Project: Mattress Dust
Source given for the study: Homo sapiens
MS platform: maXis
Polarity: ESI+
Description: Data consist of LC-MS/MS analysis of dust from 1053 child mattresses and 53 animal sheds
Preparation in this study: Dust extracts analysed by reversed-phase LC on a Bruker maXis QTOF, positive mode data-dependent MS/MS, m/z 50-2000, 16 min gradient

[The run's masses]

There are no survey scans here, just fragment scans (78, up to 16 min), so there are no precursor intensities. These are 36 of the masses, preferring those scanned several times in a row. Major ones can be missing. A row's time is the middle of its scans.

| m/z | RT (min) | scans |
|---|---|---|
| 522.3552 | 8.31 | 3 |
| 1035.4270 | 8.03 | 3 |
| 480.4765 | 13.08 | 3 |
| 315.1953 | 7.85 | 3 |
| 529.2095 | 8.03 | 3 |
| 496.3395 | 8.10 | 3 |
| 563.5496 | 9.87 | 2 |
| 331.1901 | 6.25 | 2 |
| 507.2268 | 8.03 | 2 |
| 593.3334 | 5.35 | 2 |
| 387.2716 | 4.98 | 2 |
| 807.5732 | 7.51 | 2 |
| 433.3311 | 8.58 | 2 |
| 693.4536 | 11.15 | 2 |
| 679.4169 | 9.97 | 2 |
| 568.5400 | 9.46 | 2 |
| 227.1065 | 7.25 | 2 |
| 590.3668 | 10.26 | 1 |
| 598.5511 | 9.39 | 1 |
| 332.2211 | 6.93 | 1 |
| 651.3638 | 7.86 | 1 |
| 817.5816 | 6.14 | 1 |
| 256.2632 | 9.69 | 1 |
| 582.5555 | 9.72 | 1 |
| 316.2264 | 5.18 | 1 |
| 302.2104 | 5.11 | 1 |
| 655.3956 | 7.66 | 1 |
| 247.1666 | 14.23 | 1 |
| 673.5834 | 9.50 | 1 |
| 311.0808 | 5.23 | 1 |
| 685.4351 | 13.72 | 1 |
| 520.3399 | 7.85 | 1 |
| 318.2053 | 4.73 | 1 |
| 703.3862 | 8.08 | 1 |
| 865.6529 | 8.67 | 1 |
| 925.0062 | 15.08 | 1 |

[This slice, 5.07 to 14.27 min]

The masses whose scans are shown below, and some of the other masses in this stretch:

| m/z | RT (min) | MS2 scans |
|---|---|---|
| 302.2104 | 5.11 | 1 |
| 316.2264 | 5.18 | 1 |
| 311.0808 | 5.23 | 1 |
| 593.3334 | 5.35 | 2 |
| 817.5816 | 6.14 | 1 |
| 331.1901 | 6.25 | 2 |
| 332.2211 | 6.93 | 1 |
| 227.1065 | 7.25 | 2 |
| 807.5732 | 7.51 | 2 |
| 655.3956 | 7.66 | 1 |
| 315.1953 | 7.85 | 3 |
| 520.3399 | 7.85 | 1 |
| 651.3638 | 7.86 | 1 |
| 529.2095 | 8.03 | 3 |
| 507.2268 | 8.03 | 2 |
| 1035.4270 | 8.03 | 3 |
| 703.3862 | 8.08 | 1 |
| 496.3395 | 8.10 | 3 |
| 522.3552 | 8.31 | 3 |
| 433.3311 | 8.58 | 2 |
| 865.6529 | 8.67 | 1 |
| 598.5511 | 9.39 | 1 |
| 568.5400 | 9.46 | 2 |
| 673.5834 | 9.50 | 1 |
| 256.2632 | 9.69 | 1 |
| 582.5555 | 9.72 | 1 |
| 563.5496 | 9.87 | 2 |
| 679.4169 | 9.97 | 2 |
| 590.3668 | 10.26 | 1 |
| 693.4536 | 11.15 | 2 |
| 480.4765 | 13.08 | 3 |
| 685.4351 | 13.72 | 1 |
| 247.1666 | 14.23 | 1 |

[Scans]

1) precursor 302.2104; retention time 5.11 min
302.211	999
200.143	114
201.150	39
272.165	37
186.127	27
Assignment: Tentative composition C19H28NO2+. Confidence 0.77.
Peaks:
- 186.127 = C13H16N+
- 200.143 = C14H18N+
- 272.165 = C17H22NO2+ (loss of C2H6)
- 302.211 = C19H28NO2+ precursor

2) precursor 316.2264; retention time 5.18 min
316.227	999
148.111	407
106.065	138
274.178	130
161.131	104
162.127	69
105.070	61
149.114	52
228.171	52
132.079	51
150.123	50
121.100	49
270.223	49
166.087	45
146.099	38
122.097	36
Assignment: C20H30NO2+; most likely C20H29NO2 as [M+H]+. No structure assigned. Confidence 0.71.
Peaks:
- 105.070 = C8H9+
- 106.065 = C7H8N+
- 121.100 = C9H13+
- 122.097 = C8H12N+
- 132.079 = C9H10N+
- 148.111 = C10H14N+
- 161.131 = C12H17+
- 162.127 = C11H16N+
- 166.087 = C9H12NO2+
- 270.223 = C19H28N+ (loss of CH2O2)
- 274.178 = C17H24NO2+ (loss of C3H6)
- 316.227 = C20H30NO2+ precursor
Structure candidates for C20H29NO2 [M+H]+, most likely first:
- CC(C)c1cc2c(cc1N)C1(C)CCCC(C)(C(=O)O)C1CC2 0.13
- CC(C)c1ccc2c(c1N)CCC1C(C)(C(=O)O)CCCC21C 0.09
- none of these 0.78

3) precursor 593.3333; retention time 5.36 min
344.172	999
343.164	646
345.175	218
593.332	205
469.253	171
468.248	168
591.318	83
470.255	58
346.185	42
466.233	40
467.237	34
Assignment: C33H45N4O6+; most likely C33H44N4O6 as [M+H]+. No structure assigned. Confidence 0.73.
Structure candidates for C33H44N4O6 [M+H]+, most likely first:
- CCC1=C(C)C(Cc2[nH]c(C=C3N=C(CC4NC(=O)C(C)C4CC)C(C)=C3CCC(=O)O)c(CCC(=O)O)c2C)NC1=O (in silico) 0.16
- none of these 0.84

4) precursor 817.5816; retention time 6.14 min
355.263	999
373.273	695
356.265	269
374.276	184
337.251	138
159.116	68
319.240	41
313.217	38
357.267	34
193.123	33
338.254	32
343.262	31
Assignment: The ion is C48H81O10+. Confidence 1.00.
Peaks:
- 159.116 = C12H15+
- 319.240 = C24H31+
- 337.251 = C24H33O+
- 355.263 = C24H35O2+
- 373.273 = C24H37O3+

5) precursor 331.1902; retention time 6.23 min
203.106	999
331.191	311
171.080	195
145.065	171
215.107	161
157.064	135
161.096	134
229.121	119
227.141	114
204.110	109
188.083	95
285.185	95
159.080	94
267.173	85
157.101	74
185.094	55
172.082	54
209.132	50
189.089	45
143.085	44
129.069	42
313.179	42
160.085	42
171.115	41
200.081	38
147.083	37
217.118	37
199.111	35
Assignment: [M+H]+ of C20H26O4; best candidate, uncertain: 15-Hydroxy-7-oxodehydroabietic acid, CC(C)(O)c1ccc2c(c1)C(=O)CC1C(C)(C(=O)O)CCCC21C. Confidence 0.59.
Peaks:
- 129.069 = C10H9+
- 143.085 = C11H11+
- 145.065 = C10H9O+
- 157.064 = C11H9O+
- 157.101 = C12H13+
- 159.080 = C11H11O+
- 161.096 = C11H13O+
- 171.080 = C12H11O+
- 171.115 = C13H15+
- 185.094 = C13H13O+
- 203.106 = C13H15O2+
- 209.132 = C16H17+
- 215.107 = C14H15O2+
- 227.141 = C16H19O+
- 229.121 = C15H17O2+
- 267.173 = C19H23O+ (loss of CH2O2 + H2O)
- 285.185 = C19H25O2+ (loss of CH2O2)
- 313.179 = C20H25O3+ (loss of H2O)
- 331.191 = C20H27O4+ precursor
Structure candidates for C20H26O4 [M+H]+, most likely first:
- 15-Hydroxy-7-oxodehydroabietic acid, CC(C)(O)c1ccc2c(c1)C(=O)CC1C(C)(C(=O)O)CCCC21C 0.59
- none of these 0.41

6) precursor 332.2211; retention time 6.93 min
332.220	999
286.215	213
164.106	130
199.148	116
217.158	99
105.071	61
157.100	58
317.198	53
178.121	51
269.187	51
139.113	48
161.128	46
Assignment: Tentative composition C20H30NO3+. Confidence 0.82.
Peaks:
- 105.071 = C8H9+
- 139.113 = C9H15O+
- 157.100 = C12H13+
- 164.106 = C10H14NO+
- 178.121 = C11H16NO+
- 199.148 = C15H19+
- 217.158 = C15H21O+
- 269.187 = C19H25O+ (loss of CH5NO2)
- 286.215 = C19H28NO+ (loss of CH2O2)
- 332.220 = C20H30NO3+ precursor

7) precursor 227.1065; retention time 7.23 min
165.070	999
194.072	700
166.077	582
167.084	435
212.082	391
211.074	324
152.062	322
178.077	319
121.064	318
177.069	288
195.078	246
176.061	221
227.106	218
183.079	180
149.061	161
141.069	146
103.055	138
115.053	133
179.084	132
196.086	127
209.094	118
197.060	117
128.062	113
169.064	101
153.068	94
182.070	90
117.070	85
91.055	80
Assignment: [M+H]+ of C15H14O2; best candidate, uncertain: Pinosylvin methyl ether, COc1cc(O)cc(C=Cc2ccccc2)c1. Confidence 0.62.
Peaks:
- 91.055 = C7H7+
- 103.055 = C8H7+
- 115.053 = C9H7+
- 117.070 = C9H9+
- 121.064 = C8H9O+
- 141.069 = C11H9+ (loss of C4H6O2)
- 149.061 = C9H9O2+ (loss of C6H6)
- 165.070 = C13H9+ (loss of C2H6O2)
- 167.084 = C13H11+ (loss of C2H4O2)
- 169.064 = C12H9O+ (loss of C3H6O)
- 177.069 = C14H9+
- 179.084 = C14H11+ (loss of CH4O2)
- 183.079 = C13H11O+ (loss of C2H4O)
- 197.060 = C13H9O2+ (loss of C2H6)
- 209.094 = C15H13O+ (loss of H2O)
- 211.074 = C14H11O2+ (loss of CH4)
- 227.106 = C15H15O2+ precursor
Structure candidates for C15H14O2 [M+H]+, most likely first:
- Pinosylvin methyl ether, COc1cc(O)cc(C=Cc2ccccc2)c1 0.62
- 5-methoxy-2-[(E)-2-phenylethenyl]phenol, COc1ccc(C=Cc2ccccc2)c(O)c1 0.06
- none of these 0.32

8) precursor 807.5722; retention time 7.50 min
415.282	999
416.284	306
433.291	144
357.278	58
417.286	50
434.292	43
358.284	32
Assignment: The ion is C48H80NaO8+. Confidence 1.00.

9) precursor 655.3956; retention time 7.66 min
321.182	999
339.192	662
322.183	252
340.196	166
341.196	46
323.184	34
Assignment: Tentative composition C40H56NaO6+. Confidence 0.75.

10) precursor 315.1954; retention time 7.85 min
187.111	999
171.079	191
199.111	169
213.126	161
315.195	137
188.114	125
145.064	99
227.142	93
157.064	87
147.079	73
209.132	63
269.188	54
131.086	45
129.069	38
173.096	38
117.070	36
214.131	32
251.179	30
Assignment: C20H26O3, seen as [M+H]+. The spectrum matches 1,4a-dimethyl-9-oxo-7-propan-2-yl-3,4,10,10a-tetrahydro-2H-phenanthrene-1-carboxylic acid, C(=O)(O)C1(C)CCCC2(C)c3ccc(C(C)C)cc3C(=O)CC12 (MSI level 2). No standard was run, so an isomer is possible.
Peaks:
- 117.070 = C9H9+
- 129.069 = C10H9+
- 131.086 = C10H11+
- 145.064 = C10H9O+
- 147.079 = C10H11O+
- 157.064 = C11H9O+
- 171.079 = C12H11O+
- 173.096 = C12H13O+
- 187.111 = C13H15O+
- 199.111 = C14H15O+
- 209.132 = C16H17+
- 213.126 = C15H17O+
- 227.142 = C16H19O+ (loss of C4H8O2)
- 251.179 = C19H23+ (loss of CH2O2 + H2O)
- 269.188 = C19H25O+ (loss of CH2O2)
- 315.195 = C20H27O3+ precursor

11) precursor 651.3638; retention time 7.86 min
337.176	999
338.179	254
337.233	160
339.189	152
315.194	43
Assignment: Appears at about the same time as scan 10, and together they fit one molecule, C20H26O3, as [M+H]+ there and [2M+Na]+ here. So this ion is probably C40H52NaO6+.
Peaks:
- 339.189 = C20H28NaO3+

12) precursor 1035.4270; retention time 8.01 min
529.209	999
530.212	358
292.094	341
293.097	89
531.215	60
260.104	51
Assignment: The ion is C64H60N4NaO8+. Some main peaks are unassigned, so the spectrum may be mixed.

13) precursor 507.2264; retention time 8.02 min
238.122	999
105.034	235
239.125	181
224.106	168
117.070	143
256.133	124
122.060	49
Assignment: Level 2: Asperphenamate | C32H30N2O4 | [M+H]+ | O=C(NC(COC(=O)C(Cc1ccccc1)NC(=O)c1ccccc1)Cc1ccccc1)c1ccccc1.
Peaks:
- 105.034 = C7H5O+ benzoyl
- 117.070 = C9H9+
- 122.060 = C7H8NO+
- 224.106 = C15H14NO+
- 238.122 = C16H16NO+
- 256.133 = C16H18NO2+

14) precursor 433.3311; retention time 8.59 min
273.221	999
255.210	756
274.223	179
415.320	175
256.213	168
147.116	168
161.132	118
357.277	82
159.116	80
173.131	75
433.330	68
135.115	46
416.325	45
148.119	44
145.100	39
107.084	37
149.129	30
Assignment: [M+H]+ of C27H44O4; a weak lead is Barbourgenin, CC1C2C(CC3C4CCC5CC(O)CCC5(C)C4CCC32C)OC12CCC(CO)CO2 or something close to it. Confidence 0.50.
Peaks:
- 135.115 = C10H15+
- 147.116 = C11H15+
- 159.116 = C12H15+
- 161.132 = C12H17+
- 173.131 = C13H17+
- 255.210 = C19H27+
- 273.221 = C19H29O+
- 357.277 = C24H37O2+ (loss of C3H8O2)
- 415.320 = C27H43O3+ (loss of H2O)
- 433.330 = C27H45O4+ precursor

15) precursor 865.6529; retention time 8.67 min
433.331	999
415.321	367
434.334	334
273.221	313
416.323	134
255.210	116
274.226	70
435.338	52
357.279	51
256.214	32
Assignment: The ion is C54H89O8+. Confidence 0.92.
Peaks:
- 255.210 = C19H27+
- 273.221 = C19H29O+
- 357.279 = C24H37O2+
- 415.321 = C27H43O3+
- 433.331 = C27H45O4+

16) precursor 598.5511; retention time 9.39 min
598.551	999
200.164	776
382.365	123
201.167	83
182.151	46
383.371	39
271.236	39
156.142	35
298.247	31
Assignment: Tentative composition C35H72N3O4+. Confidence 0.50.
Peaks:
- 182.151 = C11H20NO+
- 200.164 = C11H22NO2+
- 271.236 = C15H31N2O2+
- 298.247 = C16H32N3O2+
- 382.365 = C24H48NO2+
- 598.551 = C35H72N3O4+ precursor

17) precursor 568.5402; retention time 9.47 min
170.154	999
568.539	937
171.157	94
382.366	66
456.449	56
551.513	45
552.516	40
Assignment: Formula candidates: C34H70N3O3+ 0.64; C39H70NO+ 0.28. If right, neutral C34H69N3O3, [M+H]+. Under C34H70N3O3+: peaks explained: 551.513 C34H67N2O3+, 456.449 C27H58N3O2+, 382.366 C24H48NO2+, 170.154 C10H20NO+. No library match.

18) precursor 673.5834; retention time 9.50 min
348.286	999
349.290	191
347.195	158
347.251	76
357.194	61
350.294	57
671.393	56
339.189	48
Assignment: The ion is C40H78N2NaO4+. Confidence 0.94.

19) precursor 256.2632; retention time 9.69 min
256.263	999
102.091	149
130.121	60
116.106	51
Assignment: C16H34NO+; most likely C16H33NO as [M+H]+. No structure assigned. Confidence 0.90.
Peaks:
- 102.091 = C5H12NO+
- 116.106 = C6H14NO+
- 130.121 = C7H16NO+
- 256.263 = C16H34NO+ precursor
Structure candidates for C16H33NO [M+H]+, most likely first:
- N-(9-methyldecyl)pentanamide, CCCCC(=O)NCCCCCCCCC(C)C 0.33
- N-undecylpentanamide, CCCCCCCCCCCNC(=O)CCCC 0.18
- N,N-dimethyltetradecanamide, CCCCCCCCCCCCCC(=O)N(C)C 0.13
- N-tetradecylacetamide, CCCCCCCCCCCCCCNC(C)=O 0.07
- N-methylpentadecanamide, CCCCCCCCCCCCCCC(=O)NC 0.05
- none of these 0.24

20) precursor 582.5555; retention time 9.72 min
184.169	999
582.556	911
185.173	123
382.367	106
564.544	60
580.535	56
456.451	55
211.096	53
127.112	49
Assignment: Formula candidates: C40H72NO+ 0.57; C35H72N3O3+ 0.10. If right, neutral C40H71NO, [M+H]+. Under C40H72NO+: fragment formulas: 564.544 C40H70N+, 456.451 C32H58N+, 184.169 C11H22NO+, 127.112 C8H15O+. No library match.

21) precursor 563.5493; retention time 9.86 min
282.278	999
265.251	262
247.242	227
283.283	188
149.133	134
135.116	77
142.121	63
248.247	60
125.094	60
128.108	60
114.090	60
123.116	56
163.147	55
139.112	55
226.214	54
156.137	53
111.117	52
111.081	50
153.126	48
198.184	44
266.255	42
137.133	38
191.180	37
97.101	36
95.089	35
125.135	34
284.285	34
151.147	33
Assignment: The ion is C36H71N2O2+. Confidence 0.98. Class: Fatty Acyls.
Peaks:
- 111.081 = C7H11O+
- 111.117 = C8H15+
- 114.090 = C6H12NO+
- 123.116 = C9H15+
- 125.094 = C8H13O+
- 128.108 = C7H14NO+
- 135.116 = C10H15+
- 139.112 = C9H15O+
- 142.121 = C8H16NO+
- 149.133 = C11H17+
- 153.126 = C10H17O+
- 156.137 = C9H18NO+
- 163.147 = C12H19+
- 198.184 = C12H24NO+
- 226.214 = C14H28NO+
- 247.242 = C18H31+
- 265.251 = C18H33O+
- 282.278 = C18H36NO+

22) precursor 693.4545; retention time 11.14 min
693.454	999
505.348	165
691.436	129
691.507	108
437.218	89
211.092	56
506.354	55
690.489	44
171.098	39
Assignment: Tentative composition C37H66NaO10+.
Peaks:
- 171.098 = C7H16NaO3+
- 211.092 = C9H16NaO4+
- 437.218 = C21H34NaO8+
- 693.454 = C37H66NaO10+ precursor

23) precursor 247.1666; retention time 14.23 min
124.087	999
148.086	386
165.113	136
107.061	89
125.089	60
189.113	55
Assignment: Tentative composition C12H19N6+. Confidence 0.74.
Peaks:
- 107.061 = C6H7N2+
- 124.087 = C6H10N3+
- 148.086 = C8H10N3+ (loss of C4H9N3)
- 165.113 = C8H13N4+ (loss of C4H6N2)
- 189.113 = C10H13N4+ (loss of C2H6N2)

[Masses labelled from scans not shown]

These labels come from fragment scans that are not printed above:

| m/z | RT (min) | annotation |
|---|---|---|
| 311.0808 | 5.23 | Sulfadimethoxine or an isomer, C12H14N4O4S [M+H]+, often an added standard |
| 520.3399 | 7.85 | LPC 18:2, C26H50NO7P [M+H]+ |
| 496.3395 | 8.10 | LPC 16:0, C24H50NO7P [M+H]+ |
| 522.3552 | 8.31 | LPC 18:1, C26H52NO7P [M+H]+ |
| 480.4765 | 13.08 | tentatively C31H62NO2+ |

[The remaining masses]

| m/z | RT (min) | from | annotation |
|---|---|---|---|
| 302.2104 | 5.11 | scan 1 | tentatively C19H28NO2+ |
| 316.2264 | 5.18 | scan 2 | probably C20H29NO2 [M+H]+ |
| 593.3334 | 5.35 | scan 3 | probably C33H44N4O6 [M+H]+ |
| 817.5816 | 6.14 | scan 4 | C48H81O10+ |
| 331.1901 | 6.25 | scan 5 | tentatively 15-Hydroxy-7-oxodehydroabietic acid, C20H26O4 [M+H]+ |
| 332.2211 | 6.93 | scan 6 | tentatively C20H30NO3+ |
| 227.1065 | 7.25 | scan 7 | tentatively Pinosylvin methyl ether, C15H14O2 [M+H]+ |
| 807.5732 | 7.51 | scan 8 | C48H80NaO8+ |
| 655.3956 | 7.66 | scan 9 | tentatively C40H56NaO6+ |
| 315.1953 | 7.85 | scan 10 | putatively 1,4a-dimethyl-9-oxo-7-propan-2-yl-3,4,10,10a-tetrahydro-2H-phenanthrene-1-carboxylic acid, C20H26O3 [M+H]+ |
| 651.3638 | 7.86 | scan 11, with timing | probably [2M+Na]+ of the molecule that gives 315.1953 (C20H26O3) |
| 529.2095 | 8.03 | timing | probably [M+Na]+ of the molecule that gives 507.2268 (putatively Asperphenamate) |
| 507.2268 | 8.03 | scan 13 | putatively Asperphenamate, C32H30N2O4 [M+H]+ |
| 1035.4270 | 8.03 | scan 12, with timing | probably [2M+Na]+ of the molecule that gives 507.2268 (putatively Asperphenamate) |
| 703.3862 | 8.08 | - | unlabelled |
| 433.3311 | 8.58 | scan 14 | tentatively Barbourgenin or an isomer, C27H44O4 [M+H]+ |
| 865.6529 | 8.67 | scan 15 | C54H89O8+ |
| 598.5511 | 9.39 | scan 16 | tentatively C35H72N3O4+ |
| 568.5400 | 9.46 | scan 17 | unlabelled |
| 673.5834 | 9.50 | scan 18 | C40H78N2NaO4+ |
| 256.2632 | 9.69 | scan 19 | probably C16H33NO [M+H]+ |
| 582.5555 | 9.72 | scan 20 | unlabelled |
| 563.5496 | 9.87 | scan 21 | C36H71N2O2+ |
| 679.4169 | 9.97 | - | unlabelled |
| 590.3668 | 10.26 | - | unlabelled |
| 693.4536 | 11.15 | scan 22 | tentatively C37H66NaO10+ |
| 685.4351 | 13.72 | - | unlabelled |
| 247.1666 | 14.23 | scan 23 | tentatively C12H19N6+ |

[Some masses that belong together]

- At 7.85 min, 2 masses probably come from one molecule, putatively 1,4a-dimethyl-9-oxo-7-propan-2-yl-3,4,10,10a-tetrahydro-2H-phenanthrene-1-carboxylic acid (C20H26O3): 315.1953 [M+H]+ and 651.3638 [2M+Na]+.
- At 8.03 min, 3 masses probably come from one molecule, putatively Asperphenamate (C32H30N2O4): 507.2268 [M+H]+, 529.2095 [M+Na]+ and 1035.4270 [2M+Na]+.